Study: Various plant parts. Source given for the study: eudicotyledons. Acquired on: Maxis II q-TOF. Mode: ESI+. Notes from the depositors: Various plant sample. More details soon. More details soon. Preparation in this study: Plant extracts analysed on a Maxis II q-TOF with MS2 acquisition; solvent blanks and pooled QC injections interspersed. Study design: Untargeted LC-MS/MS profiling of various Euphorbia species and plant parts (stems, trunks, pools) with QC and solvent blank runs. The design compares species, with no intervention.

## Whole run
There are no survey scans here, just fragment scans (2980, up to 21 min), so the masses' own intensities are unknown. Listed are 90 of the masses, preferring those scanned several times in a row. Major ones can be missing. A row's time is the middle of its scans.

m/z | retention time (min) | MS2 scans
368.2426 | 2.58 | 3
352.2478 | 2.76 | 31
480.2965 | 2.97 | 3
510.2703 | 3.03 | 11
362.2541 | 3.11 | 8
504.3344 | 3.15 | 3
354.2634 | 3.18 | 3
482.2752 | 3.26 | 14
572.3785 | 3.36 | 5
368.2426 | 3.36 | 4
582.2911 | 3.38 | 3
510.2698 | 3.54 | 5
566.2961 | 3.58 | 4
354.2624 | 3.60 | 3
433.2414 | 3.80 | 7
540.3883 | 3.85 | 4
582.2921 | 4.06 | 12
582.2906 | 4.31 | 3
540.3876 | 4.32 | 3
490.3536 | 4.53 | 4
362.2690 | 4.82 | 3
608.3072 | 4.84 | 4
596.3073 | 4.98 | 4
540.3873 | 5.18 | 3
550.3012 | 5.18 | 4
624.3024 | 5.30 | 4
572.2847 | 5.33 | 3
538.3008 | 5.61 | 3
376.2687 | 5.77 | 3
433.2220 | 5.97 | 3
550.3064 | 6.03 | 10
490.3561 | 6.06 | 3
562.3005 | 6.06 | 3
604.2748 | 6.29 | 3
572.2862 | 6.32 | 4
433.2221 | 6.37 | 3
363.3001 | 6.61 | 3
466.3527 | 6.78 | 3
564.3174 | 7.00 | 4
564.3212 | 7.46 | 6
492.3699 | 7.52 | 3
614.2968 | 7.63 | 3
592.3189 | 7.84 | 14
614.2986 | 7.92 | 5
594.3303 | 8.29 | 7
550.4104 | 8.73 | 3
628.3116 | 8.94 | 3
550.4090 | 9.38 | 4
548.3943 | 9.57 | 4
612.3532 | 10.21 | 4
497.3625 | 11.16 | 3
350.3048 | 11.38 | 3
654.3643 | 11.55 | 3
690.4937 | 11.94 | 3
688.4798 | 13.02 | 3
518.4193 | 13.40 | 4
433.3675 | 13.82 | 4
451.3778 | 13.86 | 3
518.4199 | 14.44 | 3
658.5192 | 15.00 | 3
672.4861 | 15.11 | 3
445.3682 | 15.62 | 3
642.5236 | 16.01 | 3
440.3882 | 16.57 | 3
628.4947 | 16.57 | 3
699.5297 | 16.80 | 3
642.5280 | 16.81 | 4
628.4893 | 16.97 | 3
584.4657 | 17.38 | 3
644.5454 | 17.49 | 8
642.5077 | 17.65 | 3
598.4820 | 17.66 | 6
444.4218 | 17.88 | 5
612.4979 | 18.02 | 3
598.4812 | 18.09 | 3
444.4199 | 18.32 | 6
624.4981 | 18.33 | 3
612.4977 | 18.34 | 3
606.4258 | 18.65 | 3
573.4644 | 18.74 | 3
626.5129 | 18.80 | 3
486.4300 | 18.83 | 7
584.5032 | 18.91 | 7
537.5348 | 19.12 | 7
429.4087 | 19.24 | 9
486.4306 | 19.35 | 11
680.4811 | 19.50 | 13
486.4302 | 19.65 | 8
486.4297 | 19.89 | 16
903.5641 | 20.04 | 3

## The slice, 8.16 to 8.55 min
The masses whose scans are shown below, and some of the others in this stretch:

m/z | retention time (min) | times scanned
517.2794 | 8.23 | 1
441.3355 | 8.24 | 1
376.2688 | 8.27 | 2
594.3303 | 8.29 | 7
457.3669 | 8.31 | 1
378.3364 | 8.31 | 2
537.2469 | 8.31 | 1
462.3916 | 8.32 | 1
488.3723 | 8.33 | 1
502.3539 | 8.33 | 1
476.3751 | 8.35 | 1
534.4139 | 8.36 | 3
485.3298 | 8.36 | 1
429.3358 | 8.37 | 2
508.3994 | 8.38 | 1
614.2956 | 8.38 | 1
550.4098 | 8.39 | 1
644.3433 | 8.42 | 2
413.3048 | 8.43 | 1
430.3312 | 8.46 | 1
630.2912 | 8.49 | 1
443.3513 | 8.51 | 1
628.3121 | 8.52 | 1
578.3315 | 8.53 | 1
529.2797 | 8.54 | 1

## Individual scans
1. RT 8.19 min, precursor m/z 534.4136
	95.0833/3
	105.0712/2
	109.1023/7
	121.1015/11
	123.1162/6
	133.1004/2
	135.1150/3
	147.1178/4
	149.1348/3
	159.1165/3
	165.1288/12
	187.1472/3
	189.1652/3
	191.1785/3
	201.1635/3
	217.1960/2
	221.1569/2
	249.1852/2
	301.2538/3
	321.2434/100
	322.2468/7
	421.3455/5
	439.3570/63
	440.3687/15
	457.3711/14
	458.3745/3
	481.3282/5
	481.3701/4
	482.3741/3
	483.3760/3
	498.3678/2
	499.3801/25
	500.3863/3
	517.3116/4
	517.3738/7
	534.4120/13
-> Ion formula probably C32H56NO5+. This scan alone may not settle the call.
Annotated peaks:
  534.4120 precursor
  499.3801 C32H51O4+ (H2O + NH3 lost)
  457.3711 C30H49O3+ (C2H7NO2 lost)
  440.3687 C26H50NO4+ (C6H6O lost)
  439.3570 C30H47O2+
  421.3455 C30H45O+
  321.2434 C20H33O3+
  165.1288 C11H17O+
  147.1178 C11H15+
  109.1023 C8H13+

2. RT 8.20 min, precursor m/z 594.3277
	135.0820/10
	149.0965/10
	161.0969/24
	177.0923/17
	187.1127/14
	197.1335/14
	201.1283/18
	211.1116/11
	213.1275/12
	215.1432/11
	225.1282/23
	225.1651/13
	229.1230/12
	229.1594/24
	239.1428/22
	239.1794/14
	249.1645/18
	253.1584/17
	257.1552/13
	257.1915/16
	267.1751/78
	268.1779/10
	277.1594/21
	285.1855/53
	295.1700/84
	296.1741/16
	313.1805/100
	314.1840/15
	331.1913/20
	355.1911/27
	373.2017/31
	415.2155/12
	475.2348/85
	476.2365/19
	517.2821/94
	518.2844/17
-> [M+NH4]+ of C31H44O10; a weak lead is CCC(C)C(=O)OC1C(C)C(=O)C23CC(C)C(OC(C)=O)C2(C=C(C)C(OC(C)=O)C(OC(C)=O)C2C1C2(C)C)O3 or something close to it.
Annotated peaks:
  517.2821 C29H41O8+ (C2H7NO2 lost)
  475.2348 C26H35O8+
  415.2155 C24H31O6+
  355.1911 C22H27O4+
  331.1913 C20H27O4+
  313.1805 C20H25O3+
  295.1700 C20H23O2+
  285.1855 C19H25O2+
  277.1594 C20H21O+
  267.1751 C19H23O+
  257.1915 C18H25O+
  257.1552 C17H21O2+
  253.1584 C18H21O+
  249.1645 C19H21+
  239.1794 C18H23+
  239.1428 C17H19O+
  229.1594 C16H21O+
  229.1230 C15H17O2+
  225.1651 C17H21+
  225.1282 C16H17O+
  215.1432 C15H19O+
  213.1275 C15H17O+
  211.1116 C15H15O+
  201.1283 C14H17O+
  197.1335 C15H17+
  187.1127 C13H15O+
  177.0923 C11H13O2+
  161.0969 C11H13O+
  149.0965 C10H13O+
  135.0820 C9H11O+

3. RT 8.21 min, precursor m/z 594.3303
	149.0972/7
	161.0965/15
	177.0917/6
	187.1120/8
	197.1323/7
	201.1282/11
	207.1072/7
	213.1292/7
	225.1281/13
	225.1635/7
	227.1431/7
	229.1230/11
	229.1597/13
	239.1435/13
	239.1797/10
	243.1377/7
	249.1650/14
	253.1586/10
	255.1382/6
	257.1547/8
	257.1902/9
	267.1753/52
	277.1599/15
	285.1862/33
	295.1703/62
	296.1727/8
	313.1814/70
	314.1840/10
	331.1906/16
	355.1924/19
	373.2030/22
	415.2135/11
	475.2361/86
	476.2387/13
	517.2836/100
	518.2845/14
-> Formula candidates: C31H48NO10+ 0.10.

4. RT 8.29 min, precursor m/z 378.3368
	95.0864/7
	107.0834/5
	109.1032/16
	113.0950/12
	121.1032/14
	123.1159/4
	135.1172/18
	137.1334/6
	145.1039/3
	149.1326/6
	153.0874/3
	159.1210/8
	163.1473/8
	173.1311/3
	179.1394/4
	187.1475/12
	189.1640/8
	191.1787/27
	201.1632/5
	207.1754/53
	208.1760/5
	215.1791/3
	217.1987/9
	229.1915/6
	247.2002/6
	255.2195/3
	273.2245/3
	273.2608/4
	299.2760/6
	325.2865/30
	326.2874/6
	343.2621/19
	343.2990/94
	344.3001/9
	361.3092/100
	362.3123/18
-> Ion C24H44NO2+, likely [M+NH4]+ of C24H40O2; structure open.
Chance of each structure for C24H40O2 [M+NH4]+:
  Aglaiabbreviatin C, CC(=O)C1CCC2(C)C1CCC1C3(C)CCC(O)C(C)(C)C3CCC12C: 0.14
  other: 0.86
Annotated peaks:
  361.3092 C24H41O2+ (NH3 lost)
  343.2990 C24H39O+ (H2O + NH3 lost)
  325.2865 C24H37+ (2 H2O + NH3 lost)
  299.2760 C22H35+
  207.1754 C14H23O+
  201.1632 C15H21+
  187.1475 C14H19+
  137.1334 C10H17+
  113.0950 C7H13O+
  95.0864 C7H11+

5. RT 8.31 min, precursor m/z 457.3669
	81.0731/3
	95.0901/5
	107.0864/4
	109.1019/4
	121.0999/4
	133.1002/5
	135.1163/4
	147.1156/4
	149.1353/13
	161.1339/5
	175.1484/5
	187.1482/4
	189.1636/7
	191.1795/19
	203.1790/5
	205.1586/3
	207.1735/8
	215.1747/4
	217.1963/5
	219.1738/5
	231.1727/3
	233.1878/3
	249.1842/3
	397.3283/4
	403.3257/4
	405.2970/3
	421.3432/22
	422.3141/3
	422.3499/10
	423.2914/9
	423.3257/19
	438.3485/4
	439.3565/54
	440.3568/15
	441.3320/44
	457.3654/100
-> Ion C30H49O3+, likely [M+H]+ of C30H48O3; structure open.
Annotated peaks:
  457.3654 precursor
  441.3320 C29H45O3+ (CH4 lost)
  439.3565 C30H47O2+ (H2O lost)
  423.3257 C29H43O2+
  421.3432 C30H45O+ (2 H2O lost)
  249.1842 C16H25O2+
  233.1878 C16H25O+
  231.1727 C16H23O+
  219.1738 C15H23O+
  217.1963 C16H25+
  207.1735 C14H23O+
  205.1586 C14H21O+
  187.1482 C14H19+
  175.1484 C13H19+
  147.1156 C11H15+
  133.1002 C10H13+
  109.1019 C8H13+
  107.0864 C8H11+

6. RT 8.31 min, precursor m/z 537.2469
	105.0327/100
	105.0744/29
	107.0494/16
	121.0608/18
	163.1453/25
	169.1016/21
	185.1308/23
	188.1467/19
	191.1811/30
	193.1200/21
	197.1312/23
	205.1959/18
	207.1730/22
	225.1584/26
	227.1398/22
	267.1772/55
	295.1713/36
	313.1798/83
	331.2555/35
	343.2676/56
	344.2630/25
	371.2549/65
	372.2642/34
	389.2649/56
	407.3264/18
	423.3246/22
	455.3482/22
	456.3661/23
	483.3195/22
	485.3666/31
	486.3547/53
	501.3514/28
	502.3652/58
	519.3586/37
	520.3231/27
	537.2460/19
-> The ion is C31H37O8+. This scan alone may not settle the call.

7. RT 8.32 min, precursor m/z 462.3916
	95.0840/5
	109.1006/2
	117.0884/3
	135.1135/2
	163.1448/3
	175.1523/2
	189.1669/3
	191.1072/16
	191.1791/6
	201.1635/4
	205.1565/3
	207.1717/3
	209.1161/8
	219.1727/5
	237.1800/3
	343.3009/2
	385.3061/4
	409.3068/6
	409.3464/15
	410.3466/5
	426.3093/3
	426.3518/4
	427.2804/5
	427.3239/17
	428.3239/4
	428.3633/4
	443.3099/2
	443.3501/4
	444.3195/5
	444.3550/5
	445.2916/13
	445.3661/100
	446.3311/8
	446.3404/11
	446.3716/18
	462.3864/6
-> Ion C29H52NO3+, likely [M+NH4]+ of C29H48O3; structure open. This scan alone may not settle the call.
Annotated peaks:
  445.3661 C29H49O3+ (NH3 lost)
  409.3464 C29H45O+ (2 H2O + NH3 lost)
  385.3061 C26H41O2+
  219.1727 C15H23O+
  209.1161 C12H17O3+
  191.1072 C12H15O2+
  95.0840 C7H11+

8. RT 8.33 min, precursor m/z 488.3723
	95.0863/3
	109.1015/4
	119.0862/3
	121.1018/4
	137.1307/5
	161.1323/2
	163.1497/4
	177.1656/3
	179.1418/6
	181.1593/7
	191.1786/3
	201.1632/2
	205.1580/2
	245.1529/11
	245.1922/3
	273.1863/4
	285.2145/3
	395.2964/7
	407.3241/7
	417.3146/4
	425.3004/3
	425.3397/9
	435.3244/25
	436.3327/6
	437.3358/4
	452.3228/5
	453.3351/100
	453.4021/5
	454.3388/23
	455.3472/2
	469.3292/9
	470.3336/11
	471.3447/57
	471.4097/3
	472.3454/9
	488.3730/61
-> Ion C30H50NO4+, likely [M+NH4]+ of C30H46O4; structure open.
Annotated peaks:
  488.3730 precursor
  471.3447 C30H47O4+ (NH3 lost)
  453.3351 C30H45O3+ (H2O + NH3 lost)
  435.3244 C30H43O2+ (2 H2O + NH3 lost)
  425.3397 C29H45O2+ (CH5NO2 lost)
  417.3146 C30H41O+
  395.2964 C27H39O2+
  273.1863 C18H25O2+
  245.1529 C16H21O2+
  181.1593 C12H21O+
  179.1418 C12H19O+
  137.1307 C10H17+
  109.1015 C8H13+

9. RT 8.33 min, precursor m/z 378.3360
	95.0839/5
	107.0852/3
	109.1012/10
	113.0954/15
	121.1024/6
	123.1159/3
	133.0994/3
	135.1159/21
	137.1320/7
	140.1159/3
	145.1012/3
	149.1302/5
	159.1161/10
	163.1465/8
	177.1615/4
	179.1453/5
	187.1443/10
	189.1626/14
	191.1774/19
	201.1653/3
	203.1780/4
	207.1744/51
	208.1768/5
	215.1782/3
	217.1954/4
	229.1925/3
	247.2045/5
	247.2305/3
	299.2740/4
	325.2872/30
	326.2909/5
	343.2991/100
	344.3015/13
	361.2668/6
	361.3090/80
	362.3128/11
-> The ion is C24H44NO2+.
Annotated peaks:
  361.3090 C24H41O2+ (NH3 lost)
  343.2991 C24H39O+ (H2O + NH3 lost)
  325.2872 C24H37+ (2 H2O + NH3 lost)
  299.2740 C22H35+
  247.2045 C17H27O+
  217.1954 C16H25+
  207.1744 C14H23O+
  159.1161 C12H15+
  137.1320 C10H17+
  113.0954 C7H13O+
  109.1012 C8H13+
  95.0839 C7H11+

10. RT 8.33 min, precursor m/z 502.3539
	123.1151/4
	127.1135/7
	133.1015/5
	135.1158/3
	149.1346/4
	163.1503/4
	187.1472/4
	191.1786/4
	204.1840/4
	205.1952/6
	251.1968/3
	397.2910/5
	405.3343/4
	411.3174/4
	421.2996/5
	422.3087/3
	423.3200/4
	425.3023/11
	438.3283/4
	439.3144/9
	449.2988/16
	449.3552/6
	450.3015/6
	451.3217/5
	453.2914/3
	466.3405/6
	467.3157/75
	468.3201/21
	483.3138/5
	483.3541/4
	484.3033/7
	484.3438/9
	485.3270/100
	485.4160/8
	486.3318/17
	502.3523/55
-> Ion C30H48NO5+, likely [M+NH4]+ of C30H44O5; structure open.
Annotated peaks:
  502.3523 precursor
  485.3270 C30H45O5+ (NH3 lost)
  484.3438 C30H46NO4+ (H2O lost)
  467.3157 C30H43O4+ (H2O + NH3 lost)
  449.2988 C30H41O3+ (2 H2O + NH3 lost)
  425.3023 C28H41O3+ (C2H7NO2 lost)
  397.2910 C23H41O5+
  205.1952 C15H25+
  133.1015 C10H13+

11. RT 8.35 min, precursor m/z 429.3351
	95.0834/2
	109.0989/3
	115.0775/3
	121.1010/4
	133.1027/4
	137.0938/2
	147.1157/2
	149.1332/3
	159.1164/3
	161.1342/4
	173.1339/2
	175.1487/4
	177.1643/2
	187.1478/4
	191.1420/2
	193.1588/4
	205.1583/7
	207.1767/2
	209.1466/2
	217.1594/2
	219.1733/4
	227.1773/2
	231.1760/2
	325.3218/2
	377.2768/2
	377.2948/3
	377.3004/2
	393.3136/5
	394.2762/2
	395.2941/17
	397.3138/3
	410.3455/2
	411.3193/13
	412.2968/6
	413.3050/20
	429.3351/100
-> Ion formula probably C28H45O3+.
Annotated peaks:
  429.3351 precursor
  413.3050 C27H41O3+ (CH4 lost)
  397.3138 C27H41O2+ (CH4O lost)
  395.2941 C27H39O2+
  393.3136 C28H41O+ (2 H2O lost)
  377.3004 C24H41O3+ (C4H4 lost)
  231.1760 C16H23O+
  227.1773 C17H23+
  219.1733 C15H23O+
  217.1594 C15H21O+
  205.1583 C14H21O+
  193.1588 C13H21O+
  191.1420 C13H19O+
  187.1478 C14H19+
  177.1643 C13H21+
  175.1487 C13H19+
  173.1339 C13H17+
  159.1164 C12H15+
  147.1157 C11H15+
  133.1027 C10H13+

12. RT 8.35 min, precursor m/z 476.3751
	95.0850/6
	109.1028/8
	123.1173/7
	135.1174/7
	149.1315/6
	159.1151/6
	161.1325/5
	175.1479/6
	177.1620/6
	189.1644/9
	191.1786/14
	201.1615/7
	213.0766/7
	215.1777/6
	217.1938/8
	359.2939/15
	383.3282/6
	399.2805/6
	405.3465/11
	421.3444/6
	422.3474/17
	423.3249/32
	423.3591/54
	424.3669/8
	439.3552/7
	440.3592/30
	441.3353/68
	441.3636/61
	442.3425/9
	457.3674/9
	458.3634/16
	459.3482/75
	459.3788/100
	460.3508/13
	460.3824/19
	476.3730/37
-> Ion formula probably C29H50NO4+. This scan alone may not settle the call.
Annotated peaks:
  476.3730 precursor
  459.3482 C29H47O4+ (NH3 lost)
  458.3634 C29H48NO3+ (H2O lost)
  441.3353 C29H45O3+ (H2O + NH3 lost)
  423.3249 C29H43O2+ (2 H2O + NH3 lost)
  383.3282 C27H43O+ (C2H7NO3 lost)
  359.2939 C24H39O2+
  217.1938 C16H25+
  215.1777 C16H23+
  201.1615 C15H21+
  177.1620 C13H21+
  175.1479 C13H19+
  159.1151 C12H15+
  109.1028 C8H13+
  95.0850 C7H11+

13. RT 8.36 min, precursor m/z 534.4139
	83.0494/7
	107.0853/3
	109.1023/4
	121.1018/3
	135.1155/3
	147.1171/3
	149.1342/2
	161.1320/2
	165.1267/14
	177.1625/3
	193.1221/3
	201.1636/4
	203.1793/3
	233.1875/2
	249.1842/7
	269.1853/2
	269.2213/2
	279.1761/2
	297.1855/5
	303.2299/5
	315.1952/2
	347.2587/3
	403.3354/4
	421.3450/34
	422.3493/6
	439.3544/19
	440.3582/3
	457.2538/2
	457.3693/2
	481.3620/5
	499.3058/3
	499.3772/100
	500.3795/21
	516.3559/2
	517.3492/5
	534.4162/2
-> Ion C32H56NO5+, likely [M+NH4]+ of C32H52O5; structure open.
Annotated peaks:
  534.4162 precursor
  499.3772 C32H51O4+ (H2O + NH3 lost)
  481.3620 C32H49O3+ (2 H2O + NH3 lost)
  439.3544 C30H47O2+
  421.3450 C30H45O+
  403.3354 C30H43+
  303.2299 C20H31O2+
  249.1842 C16H25O2+
  201.1636 C15H21+
  165.1267 C11H17O+
  109.1023 C8H13+
  83.0494 C5H7O+

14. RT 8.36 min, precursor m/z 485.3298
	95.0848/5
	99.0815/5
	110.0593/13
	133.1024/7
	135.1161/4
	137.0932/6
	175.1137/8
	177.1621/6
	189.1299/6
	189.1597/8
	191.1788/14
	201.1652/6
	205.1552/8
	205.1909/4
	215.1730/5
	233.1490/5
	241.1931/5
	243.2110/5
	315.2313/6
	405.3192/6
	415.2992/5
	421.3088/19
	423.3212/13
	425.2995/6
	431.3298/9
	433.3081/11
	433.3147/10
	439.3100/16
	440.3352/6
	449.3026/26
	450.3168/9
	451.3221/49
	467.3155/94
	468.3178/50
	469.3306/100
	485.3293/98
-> The ion is C30H45O5+.
Annotated peaks:
  485.3293 precursor
  467.3155 C30H43O4+ (H2O lost)
  449.3026 C30H41O3+ (2 H2O lost)
  425.2995 C28H41O3+ (C2H4O2 lost)
  423.3212 C29H43O2+ (CH2O3 lost)
  421.3088 C29H41O2+ (CH2O2 + H2O lost)
  405.3192 C29H41O+ (CH4O4 lost)
  315.2313 C21H31O2+
  243.2110 C18H27+
  241.1931 C18H25+
  201.1652 C15H21+
  177.1621 C13H21+
  133.1024 C10H13+
  99.0815 C6H11O+
  95.0848 C7H11+

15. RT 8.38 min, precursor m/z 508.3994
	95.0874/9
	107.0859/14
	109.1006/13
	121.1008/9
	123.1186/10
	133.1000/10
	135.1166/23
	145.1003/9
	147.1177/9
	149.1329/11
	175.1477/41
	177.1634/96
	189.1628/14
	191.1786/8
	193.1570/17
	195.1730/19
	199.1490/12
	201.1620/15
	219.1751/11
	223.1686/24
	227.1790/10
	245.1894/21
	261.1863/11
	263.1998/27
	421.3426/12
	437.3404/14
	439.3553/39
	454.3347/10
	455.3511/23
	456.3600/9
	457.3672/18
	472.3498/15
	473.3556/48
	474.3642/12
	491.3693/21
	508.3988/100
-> Ion C30H54NO5+, likely [M+NH4]+ of C30H50O5; structure open.
Annotated peaks:
  508.3988 precursor
  491.3693 C30H51O5+ (NH3 lost)
  455.3511 C30H47O3+ (2 H2O + NH3 lost)
  437.3404 C30H45O2+
  263.1998 C17H27O2+
  261.1863 C17H25O2+
  245.1894 C17H25O+
  227.1790 C17H23+
  223.1686 C14H23O2+
  219.1751 C15H23O+
  201.1620 C15H21+
  199.1490 C15H19+
  195.1730 C13H23O+
  193.1570 C13H21O+
  177.1634 C13H21+
  175.1477 C13H19+
  147.1177 C11H15+
  145.1003 C11H13+
  133.1000 C10H13+
  109.1006 C8H13+
  107.0859 C8H11+

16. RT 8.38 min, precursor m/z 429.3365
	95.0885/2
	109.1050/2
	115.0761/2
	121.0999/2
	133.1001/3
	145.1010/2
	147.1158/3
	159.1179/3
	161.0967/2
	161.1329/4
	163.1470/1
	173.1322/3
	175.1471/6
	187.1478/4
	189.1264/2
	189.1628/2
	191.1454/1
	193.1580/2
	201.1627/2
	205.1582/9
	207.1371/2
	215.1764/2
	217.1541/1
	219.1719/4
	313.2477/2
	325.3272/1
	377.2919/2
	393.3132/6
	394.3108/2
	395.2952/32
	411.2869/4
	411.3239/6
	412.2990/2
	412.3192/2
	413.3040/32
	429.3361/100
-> Ion formula probably C28H45O3+.
Annotated peaks:
  429.3361 precursor
  413.3040 C27H41O3+ (CH4 lost)
  411.3239 C28H43O2+ (H2O lost)
  395.2952 C27H39O2+
  393.3132 C28H41O+ (2 H2O lost)
  219.1719 C15H23O+
  215.1764 C16H23+
  207.1371 C13H19O2+
  205.1582 C14H21O+
  201.1627 C15H21+
  193.1580 C13H21O+
  189.1264 C13H17O+
  187.1478 C14H19+
  175.1471 C13H19+
  173.1322 C13H17+
  161.0967 C11H13O+
  159.1179 C12H15+
  147.1158 C11H15+
  145.1010 C11H13+
  133.1001 C10H13+
  115.0761 C6H11O2+

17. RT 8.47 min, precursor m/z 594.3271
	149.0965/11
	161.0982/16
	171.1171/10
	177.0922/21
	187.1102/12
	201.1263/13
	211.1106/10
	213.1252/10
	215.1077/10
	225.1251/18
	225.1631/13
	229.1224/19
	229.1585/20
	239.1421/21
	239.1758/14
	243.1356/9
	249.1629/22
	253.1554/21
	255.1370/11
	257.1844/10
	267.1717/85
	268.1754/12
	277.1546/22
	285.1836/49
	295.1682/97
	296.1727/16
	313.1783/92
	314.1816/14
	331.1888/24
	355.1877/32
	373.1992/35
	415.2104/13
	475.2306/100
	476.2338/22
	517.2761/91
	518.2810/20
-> Formula candidates: C31H48NO10+ 0.24.

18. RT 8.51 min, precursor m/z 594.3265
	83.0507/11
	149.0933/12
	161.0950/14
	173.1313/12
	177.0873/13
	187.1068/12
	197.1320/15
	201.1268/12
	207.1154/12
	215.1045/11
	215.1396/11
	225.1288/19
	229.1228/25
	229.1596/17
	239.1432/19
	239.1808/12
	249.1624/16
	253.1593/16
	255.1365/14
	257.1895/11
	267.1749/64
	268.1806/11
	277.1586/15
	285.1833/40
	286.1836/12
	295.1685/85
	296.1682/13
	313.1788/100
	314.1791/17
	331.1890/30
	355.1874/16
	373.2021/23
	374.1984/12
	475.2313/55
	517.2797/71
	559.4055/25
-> Formula candidates: C31H48NO10+ 0.12. Low-mass fragments fit 83.0507 C5H7O+.

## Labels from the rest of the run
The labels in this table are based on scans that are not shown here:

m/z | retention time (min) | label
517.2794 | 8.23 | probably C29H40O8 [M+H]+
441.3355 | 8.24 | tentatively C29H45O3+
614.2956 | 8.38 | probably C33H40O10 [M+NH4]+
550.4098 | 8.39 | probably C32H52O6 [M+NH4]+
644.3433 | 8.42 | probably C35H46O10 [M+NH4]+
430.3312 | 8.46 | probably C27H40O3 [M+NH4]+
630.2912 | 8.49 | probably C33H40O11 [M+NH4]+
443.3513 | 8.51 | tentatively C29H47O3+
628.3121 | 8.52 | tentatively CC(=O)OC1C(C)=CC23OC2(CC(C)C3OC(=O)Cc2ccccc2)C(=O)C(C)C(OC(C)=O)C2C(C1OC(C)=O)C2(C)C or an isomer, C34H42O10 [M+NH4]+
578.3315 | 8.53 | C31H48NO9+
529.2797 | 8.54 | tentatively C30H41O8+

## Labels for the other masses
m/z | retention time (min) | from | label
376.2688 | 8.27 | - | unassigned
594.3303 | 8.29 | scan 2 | tentatively CCC(C)C(=O)OC1C(C)C(=O)C23CC(C)C(OC(C)=O)C2(C=C(C)C(OC(C)=O)C(OC(C)=O)C2C1C2(C)C)O3 or an isomer, C31H44O10 [M+NH4]+
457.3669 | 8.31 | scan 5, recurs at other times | probably C30H48O3 [M+H]+ (perhaps background, or a peak's tail)
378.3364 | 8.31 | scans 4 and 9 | probably C24H40O2 [M+NH4]+
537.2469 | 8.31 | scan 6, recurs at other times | probably C31H37O8+ (perhaps background, or a peak's tail)
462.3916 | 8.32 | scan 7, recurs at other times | probably C29H48O3 [M+NH4]+ (perhaps background, or a peak's tail)
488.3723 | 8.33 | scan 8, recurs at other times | probably C30H46O4 [M+NH4]+ (perhaps background, or a peak's tail)
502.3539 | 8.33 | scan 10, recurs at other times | probably C30H44O5 [M+NH4]+ (perhaps background, or a peak's tail)
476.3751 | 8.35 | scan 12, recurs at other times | tentatively C29H50NO4+ (perhaps background, or a peak's tail)
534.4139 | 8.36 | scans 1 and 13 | probably C32H52O5 [M+NH4]+
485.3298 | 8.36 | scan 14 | C30H45O5+
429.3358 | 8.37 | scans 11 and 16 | tentatively C28H45O3+
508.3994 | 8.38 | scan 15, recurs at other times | probably C30H50O5 [M+NH4]+ (perhaps background, or a peak's tail)
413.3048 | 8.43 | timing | probably [M+H]+ of the molecule that gives 430.3312 (C27H40O3)

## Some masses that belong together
- At 8.46 min, 2 masses probably come from one molecule, C27H40O3: 430.3312 [M+NH4]+ and 413.3048 [M+H]+.